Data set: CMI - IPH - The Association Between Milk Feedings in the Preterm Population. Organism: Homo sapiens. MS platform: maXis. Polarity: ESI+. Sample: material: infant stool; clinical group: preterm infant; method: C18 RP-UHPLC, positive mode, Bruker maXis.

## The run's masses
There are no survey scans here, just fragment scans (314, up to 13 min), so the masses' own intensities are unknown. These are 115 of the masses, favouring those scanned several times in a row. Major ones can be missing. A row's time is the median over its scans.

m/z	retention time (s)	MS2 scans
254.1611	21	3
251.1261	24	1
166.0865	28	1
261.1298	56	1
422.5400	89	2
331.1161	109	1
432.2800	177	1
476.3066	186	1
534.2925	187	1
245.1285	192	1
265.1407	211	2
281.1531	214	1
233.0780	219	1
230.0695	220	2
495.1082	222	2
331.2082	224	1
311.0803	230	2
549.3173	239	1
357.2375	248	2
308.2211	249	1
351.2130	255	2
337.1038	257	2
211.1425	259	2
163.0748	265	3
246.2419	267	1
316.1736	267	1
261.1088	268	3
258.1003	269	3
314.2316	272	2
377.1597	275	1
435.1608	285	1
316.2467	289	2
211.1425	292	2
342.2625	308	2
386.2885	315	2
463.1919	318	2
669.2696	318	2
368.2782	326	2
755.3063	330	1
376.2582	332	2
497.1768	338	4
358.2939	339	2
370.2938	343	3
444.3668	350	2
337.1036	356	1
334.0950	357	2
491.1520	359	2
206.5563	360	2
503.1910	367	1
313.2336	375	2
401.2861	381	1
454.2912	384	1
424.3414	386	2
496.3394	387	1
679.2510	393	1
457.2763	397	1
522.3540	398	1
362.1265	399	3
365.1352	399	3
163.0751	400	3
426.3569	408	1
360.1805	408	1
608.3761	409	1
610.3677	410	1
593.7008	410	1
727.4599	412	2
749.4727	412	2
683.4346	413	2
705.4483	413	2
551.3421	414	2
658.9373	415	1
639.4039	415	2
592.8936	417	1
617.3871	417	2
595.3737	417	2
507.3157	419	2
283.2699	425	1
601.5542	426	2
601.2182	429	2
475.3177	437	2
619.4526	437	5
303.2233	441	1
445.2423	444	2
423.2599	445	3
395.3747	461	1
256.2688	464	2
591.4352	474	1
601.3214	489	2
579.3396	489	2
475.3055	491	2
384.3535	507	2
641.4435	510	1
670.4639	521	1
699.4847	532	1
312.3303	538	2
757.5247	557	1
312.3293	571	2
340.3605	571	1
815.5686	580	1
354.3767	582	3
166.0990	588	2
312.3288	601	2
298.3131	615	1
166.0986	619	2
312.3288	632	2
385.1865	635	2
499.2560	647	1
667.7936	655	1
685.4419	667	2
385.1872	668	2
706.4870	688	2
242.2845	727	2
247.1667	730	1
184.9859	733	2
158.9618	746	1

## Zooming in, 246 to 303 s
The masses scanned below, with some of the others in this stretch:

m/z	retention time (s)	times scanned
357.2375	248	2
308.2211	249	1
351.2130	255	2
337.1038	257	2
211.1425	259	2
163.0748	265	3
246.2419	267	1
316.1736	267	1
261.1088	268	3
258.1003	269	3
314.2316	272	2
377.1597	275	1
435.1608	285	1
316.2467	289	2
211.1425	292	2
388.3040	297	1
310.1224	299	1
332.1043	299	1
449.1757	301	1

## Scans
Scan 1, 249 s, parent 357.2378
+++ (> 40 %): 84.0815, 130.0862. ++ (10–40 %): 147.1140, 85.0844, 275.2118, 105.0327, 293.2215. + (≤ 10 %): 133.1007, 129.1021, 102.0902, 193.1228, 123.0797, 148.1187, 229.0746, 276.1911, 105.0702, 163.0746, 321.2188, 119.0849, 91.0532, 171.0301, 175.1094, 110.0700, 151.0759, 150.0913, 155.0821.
C18H33N2O5+; most likely C18H32N2O5 as [M+H]+. No structure assigned. Confidence 0.94. Class: Carboxylic acids and derivatives.
Assigned peaks: m/z 321.2188 C18H29N2O3+ loss of 2 H2O; m/z 293.2215 C17H29N2O2+ loss of CH2O2 + H2O; m/z 275.2118 C17H27N2O+; m/z 193.1228 C12H17O2+; m/z 171.0301 C7H7O5+; m/z 163.0746 C10H11O2+; m/z 155.0821 C7H11N2O2+; m/z 151.0759 C9H11O2+; m/z 150.0913 C9H12NO+; m/z 147.1140 C6H15N2O2+; m/z 133.1007 C10H13+; m/z 130.0862 C6H12NO2+; m/z 129.1021 C6H13N2O+; m/z 123.0797 C8H11O+; m/z 119.0849 C9H11+; m/z 105.0702 C8H9+; m/z 105.0327 C7H5O+; m/z 84.0815 C5H10N+

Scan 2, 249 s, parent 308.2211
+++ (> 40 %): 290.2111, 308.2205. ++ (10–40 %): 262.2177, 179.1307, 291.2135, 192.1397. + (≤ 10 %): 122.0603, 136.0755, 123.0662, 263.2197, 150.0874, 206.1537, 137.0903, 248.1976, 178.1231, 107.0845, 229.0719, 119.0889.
C18H30NO3+; most likely C18H29NO3 as [M+H]+. No structure assigned. Confidence 1.00. Class: Pyridines and derivatives.
Assigned peaks: m/z 308.2205 precursor; m/z 290.2111 C18H28NO2+ loss of H2O; m/z 262.2177 C17H28NO+ loss of CH2O2; m/z 192.1397 C12H18NO+; m/z 179.1307 C11H17NO+•; m/z 136.0755 C8H10NO+; m/z 122.0603 C7H8NO+

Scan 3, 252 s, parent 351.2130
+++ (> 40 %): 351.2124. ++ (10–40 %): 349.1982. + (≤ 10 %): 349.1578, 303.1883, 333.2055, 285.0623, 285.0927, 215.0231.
Tentative composition C18H32NaO5+.

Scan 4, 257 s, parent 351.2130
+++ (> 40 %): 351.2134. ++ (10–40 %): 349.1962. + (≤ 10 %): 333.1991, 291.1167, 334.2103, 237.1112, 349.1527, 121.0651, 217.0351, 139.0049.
Tentative composition C18H32NaO5+. A better scan would help confirm this.

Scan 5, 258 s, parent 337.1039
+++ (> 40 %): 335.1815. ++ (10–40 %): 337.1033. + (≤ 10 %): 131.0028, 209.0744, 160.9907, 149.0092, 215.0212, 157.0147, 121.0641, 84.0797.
Ion formula C18H18NaO5+; adduct and structure open. This ion alone may not settle the call. Much of the strong signal is not assigned to this ion.

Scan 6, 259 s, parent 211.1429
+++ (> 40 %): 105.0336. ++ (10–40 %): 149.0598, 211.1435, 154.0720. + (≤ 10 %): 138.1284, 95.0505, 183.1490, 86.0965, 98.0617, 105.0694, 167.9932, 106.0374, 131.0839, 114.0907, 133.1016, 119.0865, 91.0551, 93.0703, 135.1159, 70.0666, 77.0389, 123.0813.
Tentative composition C11H19N2O2+. Confidence 0.75.
Assigned peaks: m/z 211.1435 precursor; m/z 183.1490 C10H19N2O+ loss of CO; m/z 138.1284 C9H16N+ loss of C2H3NO2; m/z 105.0694 C8H9+; m/z 105.0336 C7H5O+; m/z 86.0965 C5H12N+

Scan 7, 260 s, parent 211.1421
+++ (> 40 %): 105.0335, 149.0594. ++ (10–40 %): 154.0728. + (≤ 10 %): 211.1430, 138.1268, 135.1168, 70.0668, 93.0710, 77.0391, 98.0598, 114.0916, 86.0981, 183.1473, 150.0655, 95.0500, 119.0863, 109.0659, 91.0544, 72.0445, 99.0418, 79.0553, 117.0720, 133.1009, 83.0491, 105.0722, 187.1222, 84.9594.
Tentative composition C11H19N2O2+. Confidence 0.75.
Assigned peaks: m/z 211.1430 precursor; m/z 135.1168 C10H15+ loss of CH4N2O2; m/z 114.0916 C6H12NO+ loss of C5H7NO; m/z 105.0335 C7H5O+; m/z 98.0598 C5H8NO+; m/z 93.0710 C7H9+; m/z 77.0391 C6H5+

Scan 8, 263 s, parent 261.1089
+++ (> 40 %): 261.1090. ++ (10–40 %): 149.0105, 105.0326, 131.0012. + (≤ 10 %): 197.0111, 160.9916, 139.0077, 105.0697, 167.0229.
Tentative composition C13H18NaO4+. This ion alone may not settle the call.

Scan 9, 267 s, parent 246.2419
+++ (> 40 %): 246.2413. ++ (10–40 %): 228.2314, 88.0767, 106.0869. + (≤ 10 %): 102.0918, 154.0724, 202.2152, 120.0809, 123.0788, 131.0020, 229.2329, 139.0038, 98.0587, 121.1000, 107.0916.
Ion formula C14H32NO2+; adduct and structure open. A better scan would help confirm this. Confidence 0.91.
Assigned peaks: m/z 246.2413 precursor; m/z 228.2314 C14H30NO+ loss of H2O; m/z 106.0869 C4H12NO2+; m/z 102.0918 C5H12NO+; m/z 88.0767 C4H10NO+

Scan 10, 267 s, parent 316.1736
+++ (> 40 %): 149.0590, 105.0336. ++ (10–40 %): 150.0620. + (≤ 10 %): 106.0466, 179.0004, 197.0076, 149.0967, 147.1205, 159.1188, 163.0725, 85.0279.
[M+NH4]+ of C15H22O6, probably 2-[2-[2-(2-hydroxyethoxy)ethoxy]ethoxy]ethyl benzoate, O=C(OCCOCCOCCOCCO)c1ccccc1. Confidence 0.75. Class: Benzene and substituted derivatives.
Assigned peaks: m/z 149.0590 C9H9O2+; m/z 105.0336 C7H5O+ benzoyl
Candidates for C15H22O6 [M+NH4]+, with the chance of each: 2-[2-[2-(2-hydroxyethoxy)ethoxy]ethoxy]ethyl benzoate, O=C(OCCOCCOCCOCCO)c1ccccc1 (0.75); not listed (0.25)

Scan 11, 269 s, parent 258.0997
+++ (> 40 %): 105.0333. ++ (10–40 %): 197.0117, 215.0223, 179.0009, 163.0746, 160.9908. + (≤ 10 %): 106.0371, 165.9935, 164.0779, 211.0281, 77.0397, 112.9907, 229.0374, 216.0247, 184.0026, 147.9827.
Probably not a sample metabolite as such: calcium adduct ion, CaC10H20NO4+. Confidence 0.52.

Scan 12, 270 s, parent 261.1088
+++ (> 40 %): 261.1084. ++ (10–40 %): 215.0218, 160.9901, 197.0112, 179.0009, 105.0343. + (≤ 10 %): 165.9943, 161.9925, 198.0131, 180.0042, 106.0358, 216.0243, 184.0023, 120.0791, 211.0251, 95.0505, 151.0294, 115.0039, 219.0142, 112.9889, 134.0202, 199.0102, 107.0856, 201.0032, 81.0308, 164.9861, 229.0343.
Tentative composition C13H18NaO4+. This ion alone may not settle the call.

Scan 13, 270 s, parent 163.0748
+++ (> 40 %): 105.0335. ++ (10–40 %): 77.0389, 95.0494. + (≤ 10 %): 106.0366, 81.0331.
Ion formula C10H11O2+; adduct and structure open. Confidence 0.99.
Assigned peaks: m/z 105.0335 C7H5O+ loss of C3H6O; m/z 95.0494 C6H7O+ loss of C4H4O; m/z 77.0389 C6H5+ loss of C4H6O2

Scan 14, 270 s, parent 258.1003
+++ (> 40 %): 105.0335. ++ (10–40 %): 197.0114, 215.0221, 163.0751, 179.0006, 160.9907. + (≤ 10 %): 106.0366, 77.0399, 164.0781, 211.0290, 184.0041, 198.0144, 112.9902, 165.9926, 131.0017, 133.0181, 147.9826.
Probably not a sample metabolite as such: calcium adduct ion, CaC10H20NO4+. Confidence 0.52.

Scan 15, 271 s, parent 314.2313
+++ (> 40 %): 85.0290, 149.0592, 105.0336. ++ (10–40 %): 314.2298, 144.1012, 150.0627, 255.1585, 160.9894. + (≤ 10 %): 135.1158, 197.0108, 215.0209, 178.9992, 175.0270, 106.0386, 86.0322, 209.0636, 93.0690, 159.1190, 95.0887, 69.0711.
acylcarnitine; CAR 10:1; C17H31NO4; [M+H]+.
Assigned peaks: m/z 314.2298 precursor; m/z 255.1585 C14H23O4+ loss of C3H9N; m/z 149.0592 C9H9O2+; m/z 144.1012 C7H14NO2+; m/z 105.0336 C7H5O+; m/z 85.0290 C4H5O2+

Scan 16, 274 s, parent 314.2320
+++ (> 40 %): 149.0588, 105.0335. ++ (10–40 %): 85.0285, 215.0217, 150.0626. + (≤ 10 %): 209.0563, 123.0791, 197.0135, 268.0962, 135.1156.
Ion formula C17H32NO4+; adduct and structure open. A better scan would help confirm this.

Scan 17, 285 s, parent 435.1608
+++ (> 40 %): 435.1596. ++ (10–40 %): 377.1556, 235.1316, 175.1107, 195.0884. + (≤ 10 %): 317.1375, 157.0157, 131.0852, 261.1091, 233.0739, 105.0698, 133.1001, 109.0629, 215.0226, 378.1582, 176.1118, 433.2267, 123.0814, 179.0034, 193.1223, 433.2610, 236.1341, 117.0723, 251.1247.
Fragments with one fitting formula: 131.0852 C10H11+, 123.0814 C8H11O+, 105.0698 C8H9+. Formula: undetermined. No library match.

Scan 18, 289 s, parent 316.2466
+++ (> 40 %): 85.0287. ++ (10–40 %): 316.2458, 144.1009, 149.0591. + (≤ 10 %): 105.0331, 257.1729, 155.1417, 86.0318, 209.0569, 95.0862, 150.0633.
Lipid: CAR 10:0 (C17H33NO4, [M+H]+).
Assigned peaks: m/z 316.2458 precursor; m/z 149.0591 C9H9O2+; m/z 105.0331 C7H5O+; m/z 85.0287 C4H5O2+

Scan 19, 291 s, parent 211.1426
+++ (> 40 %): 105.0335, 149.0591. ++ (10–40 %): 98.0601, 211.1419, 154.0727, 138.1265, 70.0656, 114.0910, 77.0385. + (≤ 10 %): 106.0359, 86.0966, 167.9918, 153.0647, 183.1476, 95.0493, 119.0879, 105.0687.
Tentative composition C11H19N2O2+. Confidence 0.75.
Assigned peaks: m/z 114.0910 C6H12NO+ loss of C5H7NO; m/z 105.0335 C7H5O+; m/z 98.0601 C5H8NO+; m/z 95.0493 C6H7O+; m/z 86.0966 C5H12N+; m/z 77.0385 C6H5+; m/z 70.0656 C4H8N+

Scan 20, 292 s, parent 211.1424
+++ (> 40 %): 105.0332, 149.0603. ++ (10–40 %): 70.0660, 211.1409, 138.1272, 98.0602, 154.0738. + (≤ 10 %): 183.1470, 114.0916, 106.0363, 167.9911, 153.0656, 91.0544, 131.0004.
Tentative composition C11H19N2O2+. Confidence 0.75.
Assigned peaks: m/z 154.0738 C7H10N2O2+•; m/z 153.0656 C7H9N2O2+ loss of C4H10; m/z 138.1272 C9H16N+ loss of C2H3NO2; m/z 114.0916 C6H12NO+ loss of C5H7NO; m/z 105.0332 C7H5O+; m/z 98.0602 C5H8NO+; m/z 70.0660 C4H8N+

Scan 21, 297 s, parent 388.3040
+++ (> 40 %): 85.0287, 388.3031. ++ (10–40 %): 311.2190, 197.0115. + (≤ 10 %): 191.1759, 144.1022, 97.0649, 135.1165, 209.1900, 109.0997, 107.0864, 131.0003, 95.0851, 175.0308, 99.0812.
[M+H]+ of CAR 14:0;O, C21H41NO5 (rule-based lipid annotation).
Assigned peaks: m/z 388.3031 precursor; m/z 209.1900 C14H25O+; m/z 144.1022 C7H14NO2+; m/z 135.1165 C10H15+; m/z 107.0864 C8H11+; m/z 99.0812 C6H11O+; m/z 97.0649 C6H9O+; m/z 95.0851 C7H11+; m/z 85.0287 C4H5O2+

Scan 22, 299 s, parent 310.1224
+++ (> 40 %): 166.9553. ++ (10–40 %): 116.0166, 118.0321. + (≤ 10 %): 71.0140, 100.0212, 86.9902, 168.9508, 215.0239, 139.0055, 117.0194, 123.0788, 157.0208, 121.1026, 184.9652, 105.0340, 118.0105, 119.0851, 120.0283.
Tentative composition C12H25NO4PS+.

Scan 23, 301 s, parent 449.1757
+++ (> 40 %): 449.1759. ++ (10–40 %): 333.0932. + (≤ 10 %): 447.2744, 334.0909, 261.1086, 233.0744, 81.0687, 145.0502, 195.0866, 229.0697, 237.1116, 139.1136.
Tentative composition C21H30NaO9+. A better scan would help confirm this. Confidence 0.68.
Assigned peaks: m/z 449.1759 precursor; m/z 333.0932 C15H18NaO7+; m/z 261.1086 C13H18NaO4+; m/z 195.0866 C7H15O6+; m/z 145.0502 C6H9O4+

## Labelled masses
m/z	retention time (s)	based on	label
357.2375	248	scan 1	probably C18H32N2O5 [M+H]+
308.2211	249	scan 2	probably C18H29NO3 [M+H]+
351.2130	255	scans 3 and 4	tentatively C18H32NaO5+
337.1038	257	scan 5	probably C18H18NaO5+ (the spectrum may be mixed)
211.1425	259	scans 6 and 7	tentatively C11H19N2O2+
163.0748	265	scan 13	C10H11O2+
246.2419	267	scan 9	probably C14H32NO2+
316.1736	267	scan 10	likely 2-[2-[2-(2-hydroxyethoxy)ethoxy]ethoxy]ethyl benzoate, C15H22O6 [M+NH4]+, usually a lab contaminant
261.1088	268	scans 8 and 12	tentatively C13H18NaO4+
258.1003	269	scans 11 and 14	probably a calcium adduct ion
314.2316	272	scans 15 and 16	CAR 10:1, C17H31NO4 [M+H]+
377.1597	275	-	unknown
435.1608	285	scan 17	unknown
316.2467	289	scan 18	CAR 10:0, C17H33NO4 [M+H]+
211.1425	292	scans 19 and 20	tentatively C11H19N2O2+
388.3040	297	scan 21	CAR 14:0;O, C21H41NO5 [M+H]+
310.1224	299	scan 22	tentatively C12H25NO4PS+
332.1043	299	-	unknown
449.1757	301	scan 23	tentatively C21H30NaO9+